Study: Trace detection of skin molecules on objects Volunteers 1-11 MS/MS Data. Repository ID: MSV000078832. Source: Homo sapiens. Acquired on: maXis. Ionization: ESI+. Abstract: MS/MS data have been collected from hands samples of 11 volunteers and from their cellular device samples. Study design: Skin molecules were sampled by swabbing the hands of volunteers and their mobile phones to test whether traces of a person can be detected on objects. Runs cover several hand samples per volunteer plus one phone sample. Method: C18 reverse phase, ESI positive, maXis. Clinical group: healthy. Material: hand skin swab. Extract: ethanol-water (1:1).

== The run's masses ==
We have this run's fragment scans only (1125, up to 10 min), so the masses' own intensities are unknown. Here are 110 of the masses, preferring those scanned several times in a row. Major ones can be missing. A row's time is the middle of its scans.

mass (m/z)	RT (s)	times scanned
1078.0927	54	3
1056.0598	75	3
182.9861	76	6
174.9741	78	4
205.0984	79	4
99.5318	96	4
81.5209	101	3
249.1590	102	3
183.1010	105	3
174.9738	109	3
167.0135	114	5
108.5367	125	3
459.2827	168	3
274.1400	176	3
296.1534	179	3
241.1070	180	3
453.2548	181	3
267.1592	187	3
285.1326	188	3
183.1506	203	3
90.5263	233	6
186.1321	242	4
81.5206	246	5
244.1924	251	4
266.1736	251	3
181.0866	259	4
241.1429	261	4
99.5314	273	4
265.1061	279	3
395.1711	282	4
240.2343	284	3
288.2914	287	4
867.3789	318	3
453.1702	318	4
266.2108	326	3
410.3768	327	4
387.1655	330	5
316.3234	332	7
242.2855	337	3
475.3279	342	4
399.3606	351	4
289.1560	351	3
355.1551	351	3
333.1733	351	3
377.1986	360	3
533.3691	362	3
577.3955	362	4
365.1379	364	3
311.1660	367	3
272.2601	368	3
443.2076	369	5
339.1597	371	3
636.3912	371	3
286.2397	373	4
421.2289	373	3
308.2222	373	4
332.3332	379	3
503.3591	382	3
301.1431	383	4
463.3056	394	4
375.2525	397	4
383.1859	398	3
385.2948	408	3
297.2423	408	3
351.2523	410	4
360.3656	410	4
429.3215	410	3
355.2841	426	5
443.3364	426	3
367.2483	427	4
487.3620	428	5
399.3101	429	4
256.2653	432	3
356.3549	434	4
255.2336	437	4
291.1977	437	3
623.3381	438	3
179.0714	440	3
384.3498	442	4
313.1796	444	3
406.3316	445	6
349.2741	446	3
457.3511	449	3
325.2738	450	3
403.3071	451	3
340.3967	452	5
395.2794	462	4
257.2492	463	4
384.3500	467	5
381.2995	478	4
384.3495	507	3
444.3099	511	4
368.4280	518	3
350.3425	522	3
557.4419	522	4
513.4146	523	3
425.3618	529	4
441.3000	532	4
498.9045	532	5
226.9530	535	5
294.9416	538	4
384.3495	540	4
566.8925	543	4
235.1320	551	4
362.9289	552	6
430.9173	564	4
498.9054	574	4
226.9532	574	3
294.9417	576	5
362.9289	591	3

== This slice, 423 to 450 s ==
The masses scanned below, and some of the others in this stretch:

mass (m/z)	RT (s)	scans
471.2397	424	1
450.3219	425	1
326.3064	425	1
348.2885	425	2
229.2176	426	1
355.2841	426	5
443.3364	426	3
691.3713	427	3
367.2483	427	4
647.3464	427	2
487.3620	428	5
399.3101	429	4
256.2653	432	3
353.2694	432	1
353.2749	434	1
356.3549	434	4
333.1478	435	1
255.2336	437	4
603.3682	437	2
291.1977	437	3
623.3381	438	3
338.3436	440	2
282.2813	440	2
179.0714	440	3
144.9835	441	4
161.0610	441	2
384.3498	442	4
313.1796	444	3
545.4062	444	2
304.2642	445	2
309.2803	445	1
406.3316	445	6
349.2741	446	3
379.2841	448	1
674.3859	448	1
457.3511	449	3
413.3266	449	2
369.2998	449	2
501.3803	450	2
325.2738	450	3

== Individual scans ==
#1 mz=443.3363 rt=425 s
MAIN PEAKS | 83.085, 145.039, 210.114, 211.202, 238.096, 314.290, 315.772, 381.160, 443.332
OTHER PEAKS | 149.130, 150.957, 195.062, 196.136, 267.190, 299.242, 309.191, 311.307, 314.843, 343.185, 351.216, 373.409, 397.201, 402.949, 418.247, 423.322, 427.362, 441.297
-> Mass differences fit C5H7NO3 to 314.290. Small ions: 83.085 C6H11+.

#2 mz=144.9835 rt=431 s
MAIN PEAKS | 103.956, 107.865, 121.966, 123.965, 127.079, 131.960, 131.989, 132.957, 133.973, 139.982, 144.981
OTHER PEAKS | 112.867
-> Reads as inorganic or metal-containing ion. Estimated probability 0.80.

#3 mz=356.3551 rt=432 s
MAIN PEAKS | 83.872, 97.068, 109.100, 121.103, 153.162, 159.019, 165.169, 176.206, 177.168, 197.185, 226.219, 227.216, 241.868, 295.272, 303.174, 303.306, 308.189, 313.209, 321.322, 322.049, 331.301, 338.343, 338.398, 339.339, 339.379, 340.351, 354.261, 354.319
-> Ion formula C22H46NO2+; adduct and structure open. Much of the strong signal is not assigned to this ion.

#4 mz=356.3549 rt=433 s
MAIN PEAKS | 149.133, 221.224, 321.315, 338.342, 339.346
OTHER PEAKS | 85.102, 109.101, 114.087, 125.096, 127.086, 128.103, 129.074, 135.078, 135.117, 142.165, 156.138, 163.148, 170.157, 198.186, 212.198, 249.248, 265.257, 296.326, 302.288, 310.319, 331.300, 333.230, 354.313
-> Likely formula C22H45NO2 ([M+H]+, ion C22H46NO2+). Estimated probability 0.73.
Annotated peaks:
  338.342 C22H44NO+ (H2O lost)
  321.315 C22H41O+ (H2O + NH3 lost)
  198.186 C12H24NO+
  163.148 C12H19+
  156.138 C9H18NO+
  149.133 C11H17+
  135.117 C10H15+
  125.096 C8H13O+
  109.101 C8H13+

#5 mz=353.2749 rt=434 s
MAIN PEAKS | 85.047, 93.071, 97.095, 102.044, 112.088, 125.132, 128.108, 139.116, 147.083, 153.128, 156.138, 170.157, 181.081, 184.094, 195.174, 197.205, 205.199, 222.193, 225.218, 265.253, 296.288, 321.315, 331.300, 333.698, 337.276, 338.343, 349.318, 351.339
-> Small ions: 153.128 C10H17O+, 125.132 C9H17+.

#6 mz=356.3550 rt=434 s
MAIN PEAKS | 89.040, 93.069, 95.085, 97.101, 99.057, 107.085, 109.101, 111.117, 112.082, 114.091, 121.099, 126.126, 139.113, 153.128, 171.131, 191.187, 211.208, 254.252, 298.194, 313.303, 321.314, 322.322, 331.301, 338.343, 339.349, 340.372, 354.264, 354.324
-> Ion formula C22H46NO2+; adduct and structure open.

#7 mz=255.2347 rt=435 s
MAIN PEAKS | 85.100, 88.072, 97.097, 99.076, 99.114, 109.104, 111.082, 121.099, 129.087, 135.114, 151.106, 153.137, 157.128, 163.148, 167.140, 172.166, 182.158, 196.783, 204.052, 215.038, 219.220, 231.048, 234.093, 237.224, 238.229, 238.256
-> Best ion formula, uncertain: C16H31O2+. Much of the strong signal is not assigned to this ion.

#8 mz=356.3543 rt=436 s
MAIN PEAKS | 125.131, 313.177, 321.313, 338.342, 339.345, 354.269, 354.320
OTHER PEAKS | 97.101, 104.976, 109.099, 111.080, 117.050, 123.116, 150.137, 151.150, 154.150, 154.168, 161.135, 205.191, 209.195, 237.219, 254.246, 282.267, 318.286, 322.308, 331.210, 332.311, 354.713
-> Ion formula C22H46NO2+; adduct and structure open. Estimated probability 0.99.
Annotated peaks:
  338.342 C22H44NO+ (H2O lost)
  322.308 C21H40NO+
  321.313 C22H41O+ (H2O + NH3 lost)
  123.116 C9H15+
  111.080 C7H11O+
  97.101 C7H13+

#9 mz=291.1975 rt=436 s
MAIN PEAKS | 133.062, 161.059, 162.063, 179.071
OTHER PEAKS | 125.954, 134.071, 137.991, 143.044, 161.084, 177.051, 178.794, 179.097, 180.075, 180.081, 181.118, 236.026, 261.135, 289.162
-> Tentatively Octinoxate, CCCCC(CC)COC(=O)C=Cc1ccc(OC)cc1 (C18H26O3, [M+H]+). This scan alone may not settle the call. Estimated probability 0.69.
Annotated peaks:
  179.071 C10H11O3+
  161.059 C10H9O2+
Chance of each structure for C18H26O3 [M+H]+:
  0.69 Octinoxate, CCCCC(CC)COC(=O)C=Cc1ccc(OC)cc1
  0.14 octyl 3-(4-methoxyphenyl)prop-2-enoate, CCCCCCCCOC(=O)C=Cc1ccc(OC)cc1
  0.17 other

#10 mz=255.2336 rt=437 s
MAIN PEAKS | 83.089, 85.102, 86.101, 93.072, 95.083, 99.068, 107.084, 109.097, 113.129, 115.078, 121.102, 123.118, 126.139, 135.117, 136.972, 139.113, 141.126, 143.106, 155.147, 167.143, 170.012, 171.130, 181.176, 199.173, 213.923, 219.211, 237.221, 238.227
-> Ion formula C16H31O2+; adduct and structure open. Much of the strong signal is not assigned to this ion.

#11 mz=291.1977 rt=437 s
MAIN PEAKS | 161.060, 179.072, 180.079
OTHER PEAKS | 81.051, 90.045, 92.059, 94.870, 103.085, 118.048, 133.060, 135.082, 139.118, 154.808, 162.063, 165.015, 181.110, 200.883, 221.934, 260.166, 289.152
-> Tentatively Octinoxate, CCCCC(CC)COC(=O)C=Cc1ccc(OC)cc1 (C18H26O3, [M+H]+). This scan alone may not settle the call. Estimated probability 0.69.
Annotated peaks:
  161.060 C10H9O2+
Chance of each structure for C18H26O3 [M+H]+:
  0.69 Octinoxate, CCCCC(CC)COC(=O)C=Cc1ccc(OC)cc1
  0.14 octyl 3-(4-methoxyphenyl)prop-2-enoate, CCCCCCCCOC(=O)C=Cc1ccc(OC)cc1
  0.17 other

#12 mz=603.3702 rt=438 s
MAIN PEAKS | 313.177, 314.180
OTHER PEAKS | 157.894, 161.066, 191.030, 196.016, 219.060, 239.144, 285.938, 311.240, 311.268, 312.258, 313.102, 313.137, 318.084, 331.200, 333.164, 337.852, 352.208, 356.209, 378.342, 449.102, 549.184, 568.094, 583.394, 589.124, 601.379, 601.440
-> Elutes with scan 9, and the two masses fit one molecule, C18H26O3, as [M+H]+ there and [2M+Na]+ here. The ion is then C36H52NaO6+.
Annotated peaks:
  313.177 C18H26NaO3+
  239.144 C17H19O+
  191.030 C8H8NaO4+

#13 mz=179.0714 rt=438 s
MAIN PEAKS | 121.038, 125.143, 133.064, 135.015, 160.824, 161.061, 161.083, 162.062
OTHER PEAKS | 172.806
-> Likely formula C10H10O3 ([M+H]+, ion C10H11O3+).

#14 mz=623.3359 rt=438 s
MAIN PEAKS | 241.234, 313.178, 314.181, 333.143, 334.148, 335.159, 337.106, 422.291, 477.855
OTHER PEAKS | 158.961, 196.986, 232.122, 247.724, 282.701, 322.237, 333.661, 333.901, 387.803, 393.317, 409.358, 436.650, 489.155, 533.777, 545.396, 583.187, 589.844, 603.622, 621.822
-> Tentative formulas, best first: C33H48N2NaO8+ 0.09.

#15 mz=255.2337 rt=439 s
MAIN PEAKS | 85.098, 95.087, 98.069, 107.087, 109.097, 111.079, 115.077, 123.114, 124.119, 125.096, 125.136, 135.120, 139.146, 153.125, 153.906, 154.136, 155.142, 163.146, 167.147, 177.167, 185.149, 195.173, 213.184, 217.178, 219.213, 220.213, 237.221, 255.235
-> Mass differences fit H2O to 237.221, C3H6 to 213.184.

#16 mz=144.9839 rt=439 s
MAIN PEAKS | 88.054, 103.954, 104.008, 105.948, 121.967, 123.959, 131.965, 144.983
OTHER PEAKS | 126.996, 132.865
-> Reads as iron adduct ion (FeC3H7NO2+). This scan alone may not settle the call. Estimated probability 0.93.

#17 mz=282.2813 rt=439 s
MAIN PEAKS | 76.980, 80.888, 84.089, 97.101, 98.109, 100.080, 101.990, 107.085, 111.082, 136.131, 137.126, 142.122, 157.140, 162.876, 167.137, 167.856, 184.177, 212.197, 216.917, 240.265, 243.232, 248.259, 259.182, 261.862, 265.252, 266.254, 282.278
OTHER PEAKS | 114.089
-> Best ion formula, uncertain: C18H36NO+. Much of the strong signal is not assigned to this ion.

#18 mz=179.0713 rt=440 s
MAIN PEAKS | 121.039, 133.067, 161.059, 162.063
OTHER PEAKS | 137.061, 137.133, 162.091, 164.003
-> Likely formula C10H10O3 ([M+H]+, ion C10H11O3+). This scan alone may not settle the call. Estimated probability 0.92.
Annotated peaks:
  161.059 C10H9O2+ (H2O lost)
Chance of each structure for C10H10O3 [M+H]+:
  0.11 2-Methoxycinnamic acid, COc1ccccc1C=CC(=O)O
  0.03 4-Methoxycinnamic acid, COc1ccc(C=CC(=O)O)cc1
  0.86 other

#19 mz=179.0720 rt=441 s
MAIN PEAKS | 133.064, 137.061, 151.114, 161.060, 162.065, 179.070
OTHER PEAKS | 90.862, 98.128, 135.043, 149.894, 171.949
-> Likely formula C10H10O3 ([M+H]+, ion C10H11O3+). Estimated probability 0.99.
Annotated peaks:
  179.070 C10H11O3+ precursor
  161.060 C10H9O2+ (H2O lost)
  133.064 C9H9O+ (CH2O2 lost)
Chance of each structure for C10H10O3 [M+H]+:
  0.13 2-Methoxycinnamic acid, COc1ccccc1C=CC(=O)O
  0.04 4-Methoxycinnamic acid, COc1ccc(C=CC(=O)O)cc1
  0.83 other

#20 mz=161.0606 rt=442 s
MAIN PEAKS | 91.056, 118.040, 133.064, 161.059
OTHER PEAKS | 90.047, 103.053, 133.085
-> Likely formula C10H10O3 ([M+H-H2O]+, ion C10H9O2+). Estimated probability 0.77.
Annotated peaks:
  161.059 C10H9O2+ precursor
  133.064 C9H9O+ (CO lost)
  103.053 C8H7+ (C2H2O2 lost)
  90.047 C7H6+•
Chance of each structure for C10H10O3 [M+H-H2O]+:
  0.10 3-Methoxycinnamic acid, COc1cccc(C=CC(=O)O)c1
  0.90 other

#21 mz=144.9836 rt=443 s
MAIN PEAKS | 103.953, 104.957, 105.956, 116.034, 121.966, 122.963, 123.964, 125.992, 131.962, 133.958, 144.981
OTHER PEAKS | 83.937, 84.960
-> Reads as inorganic or metal-containing ion. Estimated probability 0.80.

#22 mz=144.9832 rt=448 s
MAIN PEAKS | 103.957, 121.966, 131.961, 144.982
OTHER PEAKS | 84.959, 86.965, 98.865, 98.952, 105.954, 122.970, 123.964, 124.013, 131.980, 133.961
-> Reads as inorganic or metal-containing ion. Estimated probability 0.80.

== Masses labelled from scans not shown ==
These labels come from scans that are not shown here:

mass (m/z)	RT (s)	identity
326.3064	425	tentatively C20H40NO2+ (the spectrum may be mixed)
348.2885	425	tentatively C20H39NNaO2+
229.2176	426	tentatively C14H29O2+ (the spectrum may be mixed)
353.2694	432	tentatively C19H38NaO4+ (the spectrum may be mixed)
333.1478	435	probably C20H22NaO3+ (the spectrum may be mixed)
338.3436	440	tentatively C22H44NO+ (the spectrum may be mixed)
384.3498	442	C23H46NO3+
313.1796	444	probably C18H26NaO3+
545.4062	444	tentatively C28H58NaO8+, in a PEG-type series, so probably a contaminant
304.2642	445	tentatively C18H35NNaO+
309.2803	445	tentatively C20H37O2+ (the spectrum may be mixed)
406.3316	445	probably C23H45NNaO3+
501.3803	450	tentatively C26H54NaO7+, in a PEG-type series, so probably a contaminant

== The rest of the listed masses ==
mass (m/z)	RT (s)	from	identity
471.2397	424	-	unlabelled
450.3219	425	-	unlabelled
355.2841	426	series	probably a PEG-type polymer or detergent, one of a series with steps of C2H4O
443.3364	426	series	probably a PEG-type polymer or detergent, one of a series with steps of C2H4O
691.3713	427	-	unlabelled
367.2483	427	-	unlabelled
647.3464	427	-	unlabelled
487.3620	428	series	probably a PEG-type polymer or detergent, one of a series with steps of C2H4O
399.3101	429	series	probably a PEG-type polymer or detergent, one of a series with steps of C2H4O
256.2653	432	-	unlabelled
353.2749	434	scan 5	unlabelled
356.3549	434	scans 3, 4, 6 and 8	probably C22H45NO2 [M+H]+
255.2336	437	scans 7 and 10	tentatively C16H31O2+ (the spectrum may be mixed)
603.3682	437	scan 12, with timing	probably [2M+Na]+ of the molecule that gives 291.1977 (tentatively Octinoxate), usually a lab contaminant
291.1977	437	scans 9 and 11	tentatively Octinoxate, C18H26O3 [M+H]+, usually a lab contaminant
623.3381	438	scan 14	unlabelled
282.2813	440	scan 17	tentatively C18H36NO+ (the spectrum may be mixed)
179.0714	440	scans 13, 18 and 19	probably C10H10O3 [M+H]+
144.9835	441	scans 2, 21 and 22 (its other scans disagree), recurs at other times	probably an inorganic or metal-containing ion (perhaps background, or a peak's tail)
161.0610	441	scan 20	probably C10H10O3 [M+H-H2O]+
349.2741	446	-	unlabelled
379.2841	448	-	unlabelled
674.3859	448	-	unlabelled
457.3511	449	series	probably a PEG-type polymer or detergent, one of a series with steps of C2H4O
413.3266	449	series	probably a PEG-type polymer or detergent, one of a series with steps of C2H4O
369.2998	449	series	probably a PEG-type polymer or detergent, one of a series with steps of C2H4O
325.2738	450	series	probably a PEG-type polymer or detergent, one of a series with steps of C2H4O

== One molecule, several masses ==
- At 437 s, 2 masses probably come from one molecule, tentatively Octinoxate (C18H26O3), usually a lab contaminant: 291.1977 [M+H]+ and 603.3682 [2M+Na]+.